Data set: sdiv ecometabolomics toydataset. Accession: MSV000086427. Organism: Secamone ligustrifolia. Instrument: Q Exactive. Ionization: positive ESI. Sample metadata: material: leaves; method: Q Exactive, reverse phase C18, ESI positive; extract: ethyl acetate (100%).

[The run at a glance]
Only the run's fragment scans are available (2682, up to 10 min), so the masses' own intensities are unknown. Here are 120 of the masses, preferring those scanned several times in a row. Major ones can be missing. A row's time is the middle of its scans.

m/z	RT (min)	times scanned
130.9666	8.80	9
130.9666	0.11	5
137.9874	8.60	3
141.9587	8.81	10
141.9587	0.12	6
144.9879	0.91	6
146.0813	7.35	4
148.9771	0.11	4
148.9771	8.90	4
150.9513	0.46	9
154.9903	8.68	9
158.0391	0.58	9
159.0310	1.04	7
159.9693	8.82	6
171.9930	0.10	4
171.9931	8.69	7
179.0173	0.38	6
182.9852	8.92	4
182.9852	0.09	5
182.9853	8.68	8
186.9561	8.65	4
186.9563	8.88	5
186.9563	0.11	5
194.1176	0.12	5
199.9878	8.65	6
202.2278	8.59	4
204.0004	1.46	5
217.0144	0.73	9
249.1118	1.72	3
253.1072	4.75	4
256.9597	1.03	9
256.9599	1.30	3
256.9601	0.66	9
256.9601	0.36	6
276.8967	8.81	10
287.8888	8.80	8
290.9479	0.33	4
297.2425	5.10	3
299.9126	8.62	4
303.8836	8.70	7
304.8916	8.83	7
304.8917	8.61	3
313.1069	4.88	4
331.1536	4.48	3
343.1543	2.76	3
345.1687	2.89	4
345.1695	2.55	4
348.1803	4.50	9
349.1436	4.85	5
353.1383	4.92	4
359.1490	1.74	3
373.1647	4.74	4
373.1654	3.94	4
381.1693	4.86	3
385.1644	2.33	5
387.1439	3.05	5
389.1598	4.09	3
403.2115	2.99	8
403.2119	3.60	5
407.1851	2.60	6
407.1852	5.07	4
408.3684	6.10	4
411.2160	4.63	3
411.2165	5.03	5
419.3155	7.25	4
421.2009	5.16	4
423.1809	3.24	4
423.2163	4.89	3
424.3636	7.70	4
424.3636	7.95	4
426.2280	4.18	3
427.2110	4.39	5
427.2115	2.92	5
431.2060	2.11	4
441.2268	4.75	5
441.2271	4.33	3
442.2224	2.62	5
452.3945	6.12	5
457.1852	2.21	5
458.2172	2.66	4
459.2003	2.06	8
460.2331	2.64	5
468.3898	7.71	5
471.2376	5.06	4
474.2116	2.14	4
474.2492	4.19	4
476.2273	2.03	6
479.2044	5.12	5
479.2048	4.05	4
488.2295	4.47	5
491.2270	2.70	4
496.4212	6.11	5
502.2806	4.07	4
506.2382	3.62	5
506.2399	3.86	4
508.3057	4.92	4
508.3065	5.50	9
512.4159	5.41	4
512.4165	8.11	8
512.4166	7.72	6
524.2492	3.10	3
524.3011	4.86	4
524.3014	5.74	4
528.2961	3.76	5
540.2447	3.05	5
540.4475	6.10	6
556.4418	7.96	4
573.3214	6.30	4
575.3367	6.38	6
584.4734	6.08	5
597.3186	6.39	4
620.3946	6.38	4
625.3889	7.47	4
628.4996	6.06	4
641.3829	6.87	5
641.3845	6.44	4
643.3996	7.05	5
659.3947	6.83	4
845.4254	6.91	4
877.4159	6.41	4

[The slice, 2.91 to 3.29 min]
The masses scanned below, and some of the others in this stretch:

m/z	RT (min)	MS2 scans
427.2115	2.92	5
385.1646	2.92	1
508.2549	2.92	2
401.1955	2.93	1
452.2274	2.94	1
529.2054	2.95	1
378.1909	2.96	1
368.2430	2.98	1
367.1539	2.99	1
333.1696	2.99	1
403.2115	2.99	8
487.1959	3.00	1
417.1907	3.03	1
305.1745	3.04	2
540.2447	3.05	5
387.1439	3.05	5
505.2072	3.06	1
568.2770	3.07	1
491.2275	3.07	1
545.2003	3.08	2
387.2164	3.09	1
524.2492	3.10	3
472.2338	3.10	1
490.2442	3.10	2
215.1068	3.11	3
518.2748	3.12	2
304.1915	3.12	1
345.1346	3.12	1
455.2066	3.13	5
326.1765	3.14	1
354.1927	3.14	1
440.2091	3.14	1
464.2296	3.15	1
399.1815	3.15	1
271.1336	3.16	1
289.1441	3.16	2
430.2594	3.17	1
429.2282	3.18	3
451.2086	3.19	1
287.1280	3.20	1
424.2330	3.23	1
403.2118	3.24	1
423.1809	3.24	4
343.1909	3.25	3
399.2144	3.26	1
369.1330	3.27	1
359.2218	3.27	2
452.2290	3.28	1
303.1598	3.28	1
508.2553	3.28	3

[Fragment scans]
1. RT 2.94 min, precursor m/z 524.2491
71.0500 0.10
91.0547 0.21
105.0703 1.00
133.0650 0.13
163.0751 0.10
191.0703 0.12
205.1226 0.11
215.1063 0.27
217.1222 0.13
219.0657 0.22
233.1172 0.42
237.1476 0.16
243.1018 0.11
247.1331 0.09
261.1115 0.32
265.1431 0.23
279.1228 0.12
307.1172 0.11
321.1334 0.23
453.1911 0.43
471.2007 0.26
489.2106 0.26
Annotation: Small ions: 105.0703 C8H9+, 91.0547 C7H7+, 71.0500 C4H7O+. Commonly read as 91.0547 (benzyl or tropylium), though other structures fit.

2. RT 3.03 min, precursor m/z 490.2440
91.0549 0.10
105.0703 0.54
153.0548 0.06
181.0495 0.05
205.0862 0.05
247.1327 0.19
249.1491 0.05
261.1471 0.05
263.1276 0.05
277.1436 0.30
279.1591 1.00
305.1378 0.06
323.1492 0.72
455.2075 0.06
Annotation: Tentative composition C26H36NO8+.
Fragment ions: 455.2075: C26H31O7+ loss of H2O + NH3; 323.1492: C17H23O6+; 279.1591: C16H23O4+; 277.1436: C16H21O4+; 249.1491: C15H21O3+; 205.0862: C12H13O3+; 181.0495: C9H9O4+; 153.0548: C8H9O3+; 105.0703: C8H9+; 91.0549: C7H7+

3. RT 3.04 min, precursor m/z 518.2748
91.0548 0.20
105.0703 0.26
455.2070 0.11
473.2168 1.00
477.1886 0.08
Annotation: Tentative composition C28H40NO8+. A better scan would help confirm this.

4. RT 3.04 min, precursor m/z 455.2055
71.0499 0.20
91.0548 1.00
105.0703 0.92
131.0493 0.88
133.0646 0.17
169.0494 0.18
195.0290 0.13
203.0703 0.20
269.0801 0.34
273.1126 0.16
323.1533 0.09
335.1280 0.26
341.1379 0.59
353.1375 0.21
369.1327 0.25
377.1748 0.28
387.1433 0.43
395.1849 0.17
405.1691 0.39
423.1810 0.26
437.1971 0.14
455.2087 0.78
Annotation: Ion formula C26H31O7+; adduct and structure open.
Fragment ions: 455.2087: C26H31O7+ precursor; 437.1971: C26H29O6+ loss of H2O; 423.1810: C25H27O6+ loss of CH4O; 377.1748: C24H25O4+ loss of C2H6O3; 335.1280: C21H19O4+; 273.1126: C16H17O4+; 203.0703: C12H11O3+; 195.0290: C9H7O5+; 169.0494: C8H9O4+; 133.0646: C9H9O+; 131.0493: C9H7O+; 105.0703: C8H9+; 91.0548: C7H7+; 71.0499: C4H7O+

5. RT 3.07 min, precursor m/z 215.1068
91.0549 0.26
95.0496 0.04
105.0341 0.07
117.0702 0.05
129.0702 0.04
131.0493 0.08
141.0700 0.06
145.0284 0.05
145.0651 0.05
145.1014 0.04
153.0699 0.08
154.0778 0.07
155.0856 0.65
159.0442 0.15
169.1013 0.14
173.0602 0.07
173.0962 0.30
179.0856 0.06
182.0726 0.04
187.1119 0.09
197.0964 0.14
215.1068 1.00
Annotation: Ion formula C14H15O2+; adduct and structure open.
Fragment ions: 215.1068: C14H15O2+ precursor; 197.0964: C14H13O+ loss of H2O; 187.1119: C13H15O+ loss of CO; 179.0856: C14H11+ loss of 2 H2O; 173.0962: C12H13O+ loss of C2H2O; 173.0602: C11H9O2+ loss of C3H6; 169.1013: C13H13+ loss of CH2O2; 159.0442: C10H7O2+ loss of C4H8; 155.0856: C12H11+ loss of C2H4O2; 154.0778: C12H10+•; 153.0699: C12H9+ loss of C2H6O2; 145.1014: C11H13+ loss of C3H2O2; 145.0651: C10H9O+ loss of C4H6O; 145.0284: C9H5O2+ loss of C5H10; 141.0700: C11H9+ loss of C3H6O2; 131.0493: C9H7O+ loss of C5H8O; 129.0702: C10H9+ loss of C4H6O2; 117.0702: C9H9+ loss of C5H6O2; 105.0341: C7H5O+; 95.0496: C6H7O+; 91.0549: C7H7+

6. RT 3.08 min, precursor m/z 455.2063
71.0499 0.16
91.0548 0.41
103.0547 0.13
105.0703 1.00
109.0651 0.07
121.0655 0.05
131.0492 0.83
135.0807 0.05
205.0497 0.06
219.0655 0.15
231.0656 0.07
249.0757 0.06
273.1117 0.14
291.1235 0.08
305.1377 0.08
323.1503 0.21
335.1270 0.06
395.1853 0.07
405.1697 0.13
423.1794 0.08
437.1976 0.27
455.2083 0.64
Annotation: Ion formula C26H31O7+; adduct and structure open.
Fragment ions: 455.2083: C26H31O7+ precursor; 437.1976: C26H29O6+ loss of H2O; 405.1697: C25H25O5+; 395.1853: C24H27O5+ loss of C2H4O2; 323.1503: C17H23O6+; 291.1235: C16H19O5+; 231.0656: C13H11O4+; 219.0655: C12H11O4+; 205.0497: C11H9O4+; 135.0807: C9H11O+; 131.0492: C9H7O+; 121.0655: C8H9O+; 109.0651: C7H9O+; 105.0703: C8H9+; 103.0547: C8H7+; 91.0548: C7H7+; 71.0499: C4H7O+

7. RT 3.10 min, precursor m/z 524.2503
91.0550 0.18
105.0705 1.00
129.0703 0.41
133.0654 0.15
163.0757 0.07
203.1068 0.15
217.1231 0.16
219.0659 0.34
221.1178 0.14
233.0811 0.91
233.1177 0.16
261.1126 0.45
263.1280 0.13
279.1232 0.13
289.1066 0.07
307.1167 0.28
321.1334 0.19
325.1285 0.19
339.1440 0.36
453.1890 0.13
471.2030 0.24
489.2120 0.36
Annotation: Tentative composition C26H38NO10+. The call may need more than this one scan.
Structure candidates for C26H34O10 [M+NH4]+, most likely first: COc1cc(C2OC(c3ccc(OC4OC(CO)C(O)C(O)C4O)c(OC)c3)C(C)C2C)ccc1O: 0.14; other: 0.86
Fragment ions: 489.2120: C26H33O9+ loss of H2O + NH3; 471.2030: C26H31O8+ loss of 2 H2O + NH3; 339.1440: C17H23O7+; 325.1285: C16H21O7+; 321.1334: C17H21O6+; 279.1232: C15H19O5+; 263.1280: C15H19O4+; 261.1126: C15H17O4+; 233.1177: C14H17O3+; 233.0811: C13H13O4+; 221.1178: C13H17O3+; 219.0659: C12H11O4+; 217.1231: C14H17O2+; 203.1068: C13H15O2+; 163.0757: C10H11O2+; 133.0654: C9H9O+; 129.0703: C10H9+; 105.0705: C8H9+; 91.0550: C7H7+

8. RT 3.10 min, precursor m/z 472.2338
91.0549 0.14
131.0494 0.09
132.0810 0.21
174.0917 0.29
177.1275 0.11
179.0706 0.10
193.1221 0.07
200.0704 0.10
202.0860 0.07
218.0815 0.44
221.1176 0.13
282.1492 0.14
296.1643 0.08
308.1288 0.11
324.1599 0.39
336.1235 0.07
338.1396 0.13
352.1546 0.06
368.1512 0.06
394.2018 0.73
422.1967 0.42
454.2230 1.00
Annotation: Tentative composition C26H34NO7+.
Fragment ions: 454.2230: C26H32NO6+ loss of H2O; 422.1967: C25H28NO5+; 394.2018: C24H28NO4+ loss of C2H6O3; 368.1512: C21H22NO5+; 352.1546: C21H22NO4+; 338.1396: C20H20NO4+; 324.1599: C20H22NO3+; 308.1288: C19H18NO3+; 282.1492: C18H20NO2+; 221.1176: C13H17O3+; 218.0815: C12H12NO3+; 179.0706: C10H11O3+; 177.1275: C12H17O+; 174.0917: C11H12NO+; 132.0810: C9H10N+; 131.0494: C9H7O+; 91.0549: C7H7+

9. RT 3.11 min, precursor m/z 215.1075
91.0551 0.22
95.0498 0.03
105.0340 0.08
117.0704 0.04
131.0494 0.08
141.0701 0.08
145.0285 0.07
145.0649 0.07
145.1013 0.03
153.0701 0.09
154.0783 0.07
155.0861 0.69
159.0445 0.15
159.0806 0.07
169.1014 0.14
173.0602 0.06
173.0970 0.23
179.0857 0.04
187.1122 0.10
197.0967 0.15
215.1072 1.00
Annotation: Ion formula C14H15O2+; adduct and structure open.
Fragment ions: 215.1072: C14H15O2+ precursor; 197.0967: C14H13O+ loss of H2O; 187.1122: C13H15O+ loss of CO; 179.0857: C14H11+ loss of 2 H2O; 173.0970: C12H13O+ loss of C2H2O; 173.0602: C11H9O2+ loss of C3H6; 169.1014: C13H13+ loss of CH2O2; 159.0806: C11H11O+ loss of C3H4O; 159.0445: C10H7O2+ loss of C4H8; 155.0861: C12H11+ loss of C2H4O2; 154.0783: C12H10+•; 153.0701: C12H9+ loss of C2H6O2; 145.1013: C11H13+ loss of C3H2O2; 145.0649: C10H9O+ loss of C4H6O; 145.0285: C9H5O2+ loss of C5H10; 141.0701: C11H9+ loss of C3H6O2; 131.0494: C9H7O+ loss of C5H8O; 117.0704: C9H9+ loss of C5H6O2; 105.0340: C7H5O+; 95.0498: C6H7O+; 91.0551: C7H7+

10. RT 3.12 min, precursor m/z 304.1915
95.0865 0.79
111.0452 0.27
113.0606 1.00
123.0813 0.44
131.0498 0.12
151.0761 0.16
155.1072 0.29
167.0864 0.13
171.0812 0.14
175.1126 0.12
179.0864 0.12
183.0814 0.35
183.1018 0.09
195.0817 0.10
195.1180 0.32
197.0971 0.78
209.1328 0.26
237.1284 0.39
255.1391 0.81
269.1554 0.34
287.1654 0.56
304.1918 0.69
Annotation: Tentative composition C18H26NO3+.
Fragment ions: 304.1918: C18H26NO3+ precursor; 287.1654: C18H23O3+ loss of NH3; 269.1554: C18H21O2+ loss of H2O + NH3; 255.1391: C17H19O2+; 237.1284: C17H17O+; 209.1328: C16H17+; 195.1180: C15H15+; 183.1018: C10H15O3+; 175.1126: C12H15O+; 171.0812: C12H11O+; 167.0864: C13H11+; 155.1072: C9H15O2+; 151.0761: C9H11O2+; 131.0498: C9H7O+; 123.0813: C8H11O+; 113.0606: C6H9O2+; 111.0452: C6H7O2+; 95.0865: C7H11+

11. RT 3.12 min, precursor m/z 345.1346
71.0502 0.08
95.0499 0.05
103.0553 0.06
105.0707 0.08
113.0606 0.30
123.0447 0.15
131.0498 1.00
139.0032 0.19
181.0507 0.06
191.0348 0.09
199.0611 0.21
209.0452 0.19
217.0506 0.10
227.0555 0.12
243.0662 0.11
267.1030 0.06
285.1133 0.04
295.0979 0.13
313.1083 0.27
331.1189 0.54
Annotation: Ranked ion formulas (unconfirmed): C19H21O6+, score 0.36. Small ions: 123.0447 C7H7O2+, 113.0606 C6H9O2+, 105.0707 C8H9+, 103.0553 C8H7+, 95.0499 C6H7O+.

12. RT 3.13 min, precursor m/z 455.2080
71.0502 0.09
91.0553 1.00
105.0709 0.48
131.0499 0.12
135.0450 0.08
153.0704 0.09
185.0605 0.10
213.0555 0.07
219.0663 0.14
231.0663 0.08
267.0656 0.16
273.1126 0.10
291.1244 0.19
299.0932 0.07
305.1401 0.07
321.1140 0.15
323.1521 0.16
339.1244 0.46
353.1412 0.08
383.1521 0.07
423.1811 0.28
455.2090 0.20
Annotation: Ion formula C26H31O7+; adduct and structure open. A better scan would help confirm this.
Fragment ions: 455.2090: C26H31O7+ precursor; 423.1811: C25H27O6+ loss of CH4O; 383.1521: C22H23O6+ loss of C4H8O; 353.1412: C21H21O5+; 339.1244: C20H19O5+; 321.1140: C20H17O4+; 305.1401: C17H21O5+; 299.0932: C17H15O5+; 291.1244: C16H19O5+; 273.1126: C16H17O4+; 267.0656: C16H11O4+; 231.0663: C13H11O4+; 219.0663: C12H11O4+; 213.0555: C13H9O3+; 185.0605: C12H9O2+; 153.0704: C12H9+; 135.0450: C8H7O2+; 131.0499: C9H7O+; 105.0709: C8H9+; 91.0553: C7H7+; 71.0502: C4H7O+

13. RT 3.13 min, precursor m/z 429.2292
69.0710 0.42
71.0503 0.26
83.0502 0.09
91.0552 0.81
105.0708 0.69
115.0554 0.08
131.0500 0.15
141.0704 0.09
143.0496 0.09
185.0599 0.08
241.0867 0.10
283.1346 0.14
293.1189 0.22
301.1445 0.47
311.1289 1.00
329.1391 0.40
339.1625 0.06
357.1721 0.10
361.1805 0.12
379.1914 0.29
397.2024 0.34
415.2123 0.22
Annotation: Small ions: 141.0704 C11H9+, 105.0708 C8H9+, 91.0552 C7H7+. Commonly read as 91.0552 (benzyl or tropylium), though other structures fit.

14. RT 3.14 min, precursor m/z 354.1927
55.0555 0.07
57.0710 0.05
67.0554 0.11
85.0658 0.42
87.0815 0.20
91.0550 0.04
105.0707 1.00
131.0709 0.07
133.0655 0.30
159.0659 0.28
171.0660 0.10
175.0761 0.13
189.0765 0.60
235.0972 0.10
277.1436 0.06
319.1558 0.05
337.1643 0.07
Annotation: Small ions: 171.0660 C8H11O4+, 159.0659 C7H11O4+, 131.0709 C6H11O3+, 105.0707 C8H9+, 87.0815 C5H11O+, 85.0658 C5H9O+.

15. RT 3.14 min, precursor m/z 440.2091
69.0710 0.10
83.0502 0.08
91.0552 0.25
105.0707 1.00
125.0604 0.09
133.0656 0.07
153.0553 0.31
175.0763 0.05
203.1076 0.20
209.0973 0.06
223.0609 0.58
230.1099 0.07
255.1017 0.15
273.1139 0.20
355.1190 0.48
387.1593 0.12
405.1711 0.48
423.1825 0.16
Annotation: Small ions: 153.0553 C8H9O3+, 125.0604 C7H9O2+, 105.0707 C8H9+, 91.0552 C7H7+. Commonly read as 91.0552 (benzyl or tropylium), though other structures fit.

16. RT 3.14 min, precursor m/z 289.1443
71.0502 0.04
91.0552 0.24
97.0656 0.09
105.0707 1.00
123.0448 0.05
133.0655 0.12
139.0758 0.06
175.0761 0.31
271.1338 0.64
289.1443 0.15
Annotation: Likely formula C17H20O4 ([M+H]+, ion C17H21O4+).
Fragment ions: 289.1443: C17H21O4+ precursor; 271.1338: C17H19O3+ loss of H2O; 175.0761: C11H11O2+; 139.0758: C8H11O2+; 133.0655: C9H9O+; 123.0448: C7H7O2+; 105.0707: C8H9+; 97.0656: C6H9O+; 91.0552: C7H7+; 71.0502: C4H7O+

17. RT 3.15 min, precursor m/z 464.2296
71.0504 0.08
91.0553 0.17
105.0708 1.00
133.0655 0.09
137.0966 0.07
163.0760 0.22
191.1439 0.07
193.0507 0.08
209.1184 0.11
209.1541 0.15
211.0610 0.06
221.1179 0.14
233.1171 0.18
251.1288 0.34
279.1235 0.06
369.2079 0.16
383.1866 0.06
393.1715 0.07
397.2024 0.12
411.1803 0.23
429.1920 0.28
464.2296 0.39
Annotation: Ranked ion formulas (unconfirmed): C24H34NO8+, score 0.15. Small ions: 137.0966 C9H13O+, 105.0708 C8H9+.

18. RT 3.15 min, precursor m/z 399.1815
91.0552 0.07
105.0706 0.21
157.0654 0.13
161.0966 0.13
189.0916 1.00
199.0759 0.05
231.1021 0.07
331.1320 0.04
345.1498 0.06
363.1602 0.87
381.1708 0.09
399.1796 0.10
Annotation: Ranked ion formulas (unconfirmed): C23H27O6+, score 0.85. Under C23H27O6+: peaks explained: 381.1708 C23H25O5+, 363.1602 C23H23O4+, 345.1498 C23H21O3+, 231.1021 C14H15O3+, 199.0759 C13H11O2+, 189.0916 C12H13O2+, 161.0966 C11H13O+, 157.0654 C11H9O+, 105.0706 C8H9+, 91.0552 C7H7+.

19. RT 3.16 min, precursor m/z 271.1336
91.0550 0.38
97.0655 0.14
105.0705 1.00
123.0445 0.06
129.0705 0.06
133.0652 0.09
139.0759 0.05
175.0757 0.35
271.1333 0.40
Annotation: Elutes with scan 16, and together they fit one molecule, C17H20O4, as [M+H]+ there and [M+H-H2O]+ here. That would make the ion C17H19O3+.
Fragment ions: 271.1333: C17H19O3+ precursor; 175.0757: C11H11O2+ loss of C6H8O; 139.0759: C8H11O2+; 133.0652: C9H9O+; 129.0705: C10H9+; 123.0445: C7H7O2+; 105.0705: C8H9+; 97.0655: C6H9O+; 91.0550: C7H7+

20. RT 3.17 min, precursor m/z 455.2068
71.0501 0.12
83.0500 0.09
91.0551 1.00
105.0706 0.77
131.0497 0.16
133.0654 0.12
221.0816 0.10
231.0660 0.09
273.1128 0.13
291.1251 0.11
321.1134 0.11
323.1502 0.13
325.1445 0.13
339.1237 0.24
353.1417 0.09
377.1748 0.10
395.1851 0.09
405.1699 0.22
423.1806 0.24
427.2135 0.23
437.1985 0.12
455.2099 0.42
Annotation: Ion formula C26H31O7+; adduct and structure open.
Fragment ions: 455.2099: C26H31O7+ precursor; 437.1985: C26H29O6+ loss of H2O; 427.2135: C25H31O6+ loss of CO; 423.1806: C25H27O6+ loss of CH4O; 405.1699: C25H25O5+; 377.1748: C24H25O4+ loss of C2H6O3; 339.1237: C20H19O5+; 325.1445: C20H21O4+; 323.1502: C17H23O6+; 321.1134: C20H17O4+; 291.1251: C16H19O5+; 273.1128: C16H17O4+; 231.0660: C13H11O4+; 221.0816: C12H13O4+; 133.0654: C9H9O+; 131.0497: C9H7O+; 105.0706: C8H9+; 91.0551: C7H7+; 83.0500: C5H7O+; 71.0501: C4H7O+

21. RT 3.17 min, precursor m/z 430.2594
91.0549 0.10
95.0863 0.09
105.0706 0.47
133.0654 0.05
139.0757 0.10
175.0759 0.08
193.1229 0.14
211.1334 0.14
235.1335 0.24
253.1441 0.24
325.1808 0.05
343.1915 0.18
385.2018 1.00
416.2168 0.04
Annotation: Ranked ion formulas (unconfirmed): C25H36NO5+, score 0.84. Under C25H36NO5+: peaks explained: 385.2018 C23H29O5+, 343.1915 C21H27O4+, 325.1808 C21H25O3+, 253.1441 C14H21O4+, 235.1335 C14H19O3+, 211.1334 C12H19O3+, 193.1229 C12H17O2+, 175.0759 C11H11O2+, 139.0757 C8H11O2+, 133.0654 C9H9O+, 105.0706 C8H9+, 95.0863 C7H11+, 91.0549 C7H7+.

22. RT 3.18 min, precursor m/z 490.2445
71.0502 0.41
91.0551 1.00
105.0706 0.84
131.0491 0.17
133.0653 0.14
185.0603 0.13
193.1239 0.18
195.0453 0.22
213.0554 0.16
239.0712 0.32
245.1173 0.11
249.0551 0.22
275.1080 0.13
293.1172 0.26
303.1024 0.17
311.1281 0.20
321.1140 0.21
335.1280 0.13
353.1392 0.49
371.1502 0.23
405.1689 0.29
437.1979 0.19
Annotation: Small ions: 105.0706 C8H9+, 91.0551 C7H7+. Commonly read as 91.0551 (benzyl or tropylium), though other structures fit.

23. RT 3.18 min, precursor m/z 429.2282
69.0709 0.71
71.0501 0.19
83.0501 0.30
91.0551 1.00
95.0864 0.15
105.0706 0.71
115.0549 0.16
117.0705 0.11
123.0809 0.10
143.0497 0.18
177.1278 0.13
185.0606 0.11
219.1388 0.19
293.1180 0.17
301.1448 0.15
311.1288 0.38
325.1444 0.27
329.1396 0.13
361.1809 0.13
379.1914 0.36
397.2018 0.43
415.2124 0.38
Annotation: Tentative composition C25H33O6+. Another ion of the same compound would help confirm this.
Fragment ions: 415.2124: C24H31O6+ loss of CH2; 397.2018: C24H29O5+ loss of CH4O; 379.1914: C24H27O4+; 361.1809: C24H25O3+; 329.1396: C19H21O5+; 325.1444: C20H21O4+; 311.1288: C19H19O4+; 301.1448: C18H21O4+; 219.1388: C14H19O2+; 185.0606: C12H9O2+; 177.1278: C12H17O+; 143.0497: C10H7O+; 123.0809: C8H11O+; 117.0705: C9H9+; 115.0549: C9H7+; 105.0706: C8H9+; 95.0864: C7H11+; 91.0551: C7H7+; 83.0501: C5H7O+; 71.0501: C4H7O+; 69.0709: C5H9+

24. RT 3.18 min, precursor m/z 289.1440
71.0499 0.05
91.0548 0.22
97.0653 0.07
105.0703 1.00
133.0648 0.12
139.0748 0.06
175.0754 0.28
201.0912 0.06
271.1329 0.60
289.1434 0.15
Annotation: Likely formula C17H20O4 ([M+H]+, ion C17H21O4+).
Fragment ions: 289.1434: C17H21O4+ precursor; 271.1329: C17H19O3+ loss of H2O; 201.0912: C13H13O2+ loss of C4H8O2; 175.0754: C11H11O2+; 133.0648: C9H9O+; 105.0703: C8H9+; 97.0653: C6H9O+; 91.0548: C7H7+; 71.0499: C4H7O+

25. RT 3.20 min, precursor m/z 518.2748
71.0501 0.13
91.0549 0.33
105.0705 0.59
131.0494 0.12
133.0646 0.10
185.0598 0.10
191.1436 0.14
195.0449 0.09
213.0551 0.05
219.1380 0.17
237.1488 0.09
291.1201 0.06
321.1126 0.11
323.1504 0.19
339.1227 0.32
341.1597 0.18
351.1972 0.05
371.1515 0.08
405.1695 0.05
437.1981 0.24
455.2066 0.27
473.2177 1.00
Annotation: Tentative composition C28H40NO8+.
Fragment ions: 473.2177: C26H33O8+ loss of C2H7N; 455.2066: C26H31O7+; 437.1981: C26H29O6+; 371.1515: C21H23O6+; 351.1972: C23H27O3+; 341.1597: C17H25O7+; 323.1504: C17H23O6+; 237.1488: C14H21O3+; 219.1380: C14H19O2+; 213.0551: C13H9O3+; 195.0449: C13H7O2+; 191.1436: C13H19O+; 185.0598: C12H9O2+; 133.0646: C9H9O+; 131.0494: C9H7O+; 105.0705: C8H9+; 91.0549: C7H7+; 71.0501: C4H7O+

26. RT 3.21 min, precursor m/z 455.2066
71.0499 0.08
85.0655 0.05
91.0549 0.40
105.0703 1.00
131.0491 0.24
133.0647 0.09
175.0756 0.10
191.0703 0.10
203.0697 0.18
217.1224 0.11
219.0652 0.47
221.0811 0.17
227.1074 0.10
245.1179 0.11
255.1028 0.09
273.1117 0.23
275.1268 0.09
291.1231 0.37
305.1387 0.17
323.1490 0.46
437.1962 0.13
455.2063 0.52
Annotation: Ion formula C26H31O7+; adduct and structure open.
Fragment ions: 455.2063: C26H31O7+ precursor; 437.1962: C26H29O6+ loss of H2O; 323.1490: C17H23O6+; 305.1387: C17H21O5+; 291.1231: C16H19O5+; 255.1028: C16H15O3+; 245.1179: C15H17O3+; 227.1074: C15H15O2+; 221.0811: C12H13O4+; 219.0652: C12H11O4+; 217.1224: C14H17O2+; 191.0703: C11H11O3+; 175.0756: C11H11O2+; 133.0647: C9H9O+; 131.0491: C9H7O+; 105.0703: C8H9+; 91.0549: C7H7+; 85.0655: C5H9O+; 71.0499: C4H7O+

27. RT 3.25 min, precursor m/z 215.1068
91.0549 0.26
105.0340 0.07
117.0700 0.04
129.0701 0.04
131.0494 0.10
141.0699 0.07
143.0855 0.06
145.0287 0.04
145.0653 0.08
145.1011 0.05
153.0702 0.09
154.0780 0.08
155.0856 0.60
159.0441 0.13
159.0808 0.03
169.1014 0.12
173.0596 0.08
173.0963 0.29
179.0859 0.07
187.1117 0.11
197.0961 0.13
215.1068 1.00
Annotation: Ion formula C14H15O2+; adduct and structure open.
Fragment ions: 215.1068: C14H15O2+ precursor; 197.0961: C14H13O+ loss of H2O; 187.1117: C13H15O+ loss of CO; 179.0859: C14H11+ loss of 2 H2O; 173.0963: C12H13O+ loss of C2H2O; 173.0596: C11H9O2+ loss of C3H6; 169.1014: C13H13+ loss of CH2O2; 159.0808: C11H11O+ loss of C3H4O; 159.0441: C10H7O2+ loss of C4H8; 155.0856: C12H11+ loss of C2H4O2; 154.0780: C12H10+•; 153.0702: C12H9+ loss of C2H6O2; 145.1011: C11H13+ loss of C3H2O2; 145.0653: C10H9O+ loss of C4H6O; 145.0287: C9H5O2+ loss of C5H10; 143.0855: C11H11+ loss of C3H4O2; 141.0699: C11H9+ loss of C3H6O2; 131.0494: C9H7O+ loss of C5H8O; 129.0701: C10H9+ loss of C4H6O2; 117.0700: C9H9+ loss of C5H6O2; 105.0340: C7H5O+; 91.0549: C7H7+

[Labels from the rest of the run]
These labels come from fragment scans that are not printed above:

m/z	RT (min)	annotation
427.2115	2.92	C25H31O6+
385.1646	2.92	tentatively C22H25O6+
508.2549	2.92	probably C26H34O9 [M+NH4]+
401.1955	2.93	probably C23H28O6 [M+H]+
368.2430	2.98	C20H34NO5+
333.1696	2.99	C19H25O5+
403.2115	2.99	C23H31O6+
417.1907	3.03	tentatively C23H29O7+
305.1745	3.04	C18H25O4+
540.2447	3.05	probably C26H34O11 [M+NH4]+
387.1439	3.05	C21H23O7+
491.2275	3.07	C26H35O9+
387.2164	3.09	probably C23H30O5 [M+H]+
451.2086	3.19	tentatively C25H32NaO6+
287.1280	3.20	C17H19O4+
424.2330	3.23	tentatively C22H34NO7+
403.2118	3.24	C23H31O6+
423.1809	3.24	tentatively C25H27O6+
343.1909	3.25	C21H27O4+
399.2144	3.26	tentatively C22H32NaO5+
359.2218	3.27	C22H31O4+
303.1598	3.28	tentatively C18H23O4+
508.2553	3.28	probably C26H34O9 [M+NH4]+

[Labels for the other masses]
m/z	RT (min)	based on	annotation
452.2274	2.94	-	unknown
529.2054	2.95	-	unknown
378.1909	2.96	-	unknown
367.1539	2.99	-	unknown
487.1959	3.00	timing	probably [M+H-2H2O]+ of the molecule that gives 540.2447 (C26H34O11)
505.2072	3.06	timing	probably [M+H-H2O]+ of the molecule that gives 540.2447 (C26H34O11)
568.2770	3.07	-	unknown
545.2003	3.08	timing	probably [M+Na]+ of the molecule that gives 540.2447 (C26H34O11)
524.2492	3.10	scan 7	tentatively C26H38NO10+
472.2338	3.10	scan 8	tentatively C26H34NO7+
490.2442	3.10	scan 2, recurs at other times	tentatively C26H36NO8+ (perhaps background, or a peak's tail)
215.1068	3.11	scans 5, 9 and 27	C14H15O2+
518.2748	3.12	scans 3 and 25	tentatively C28H40NO8+
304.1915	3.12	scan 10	tentatively C18H26NO3+
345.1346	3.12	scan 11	unknown
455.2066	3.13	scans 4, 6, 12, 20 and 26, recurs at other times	C26H31O7+ (perhaps background, or a peak's tail)
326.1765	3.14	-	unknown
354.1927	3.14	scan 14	unknown
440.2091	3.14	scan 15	unknown
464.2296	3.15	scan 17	unknown
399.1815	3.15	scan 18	unknown
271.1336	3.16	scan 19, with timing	probably [M+H-H2O]+ of the molecule that gives 289.1441 (C17H20O4)
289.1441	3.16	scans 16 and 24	probably C17H20O4 [M+H]+
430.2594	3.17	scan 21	unknown
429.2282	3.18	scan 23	tentatively C25H33O6+
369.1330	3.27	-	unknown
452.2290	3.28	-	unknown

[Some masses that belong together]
- At 3.05 min, 4 masses probably come from one molecule, C26H34O11: 540.2447 [M+NH4]+, 545.2003 [M+Na]+, 505.2072 [M+H-H2O]+ and 487.1959 [M+H-2H2O]+.
- At 3.16 min, 2 masses probably come from one molecule, C17H20O4: 289.1441 [M+H]+ and 271.1336 [M+H-H2O]+.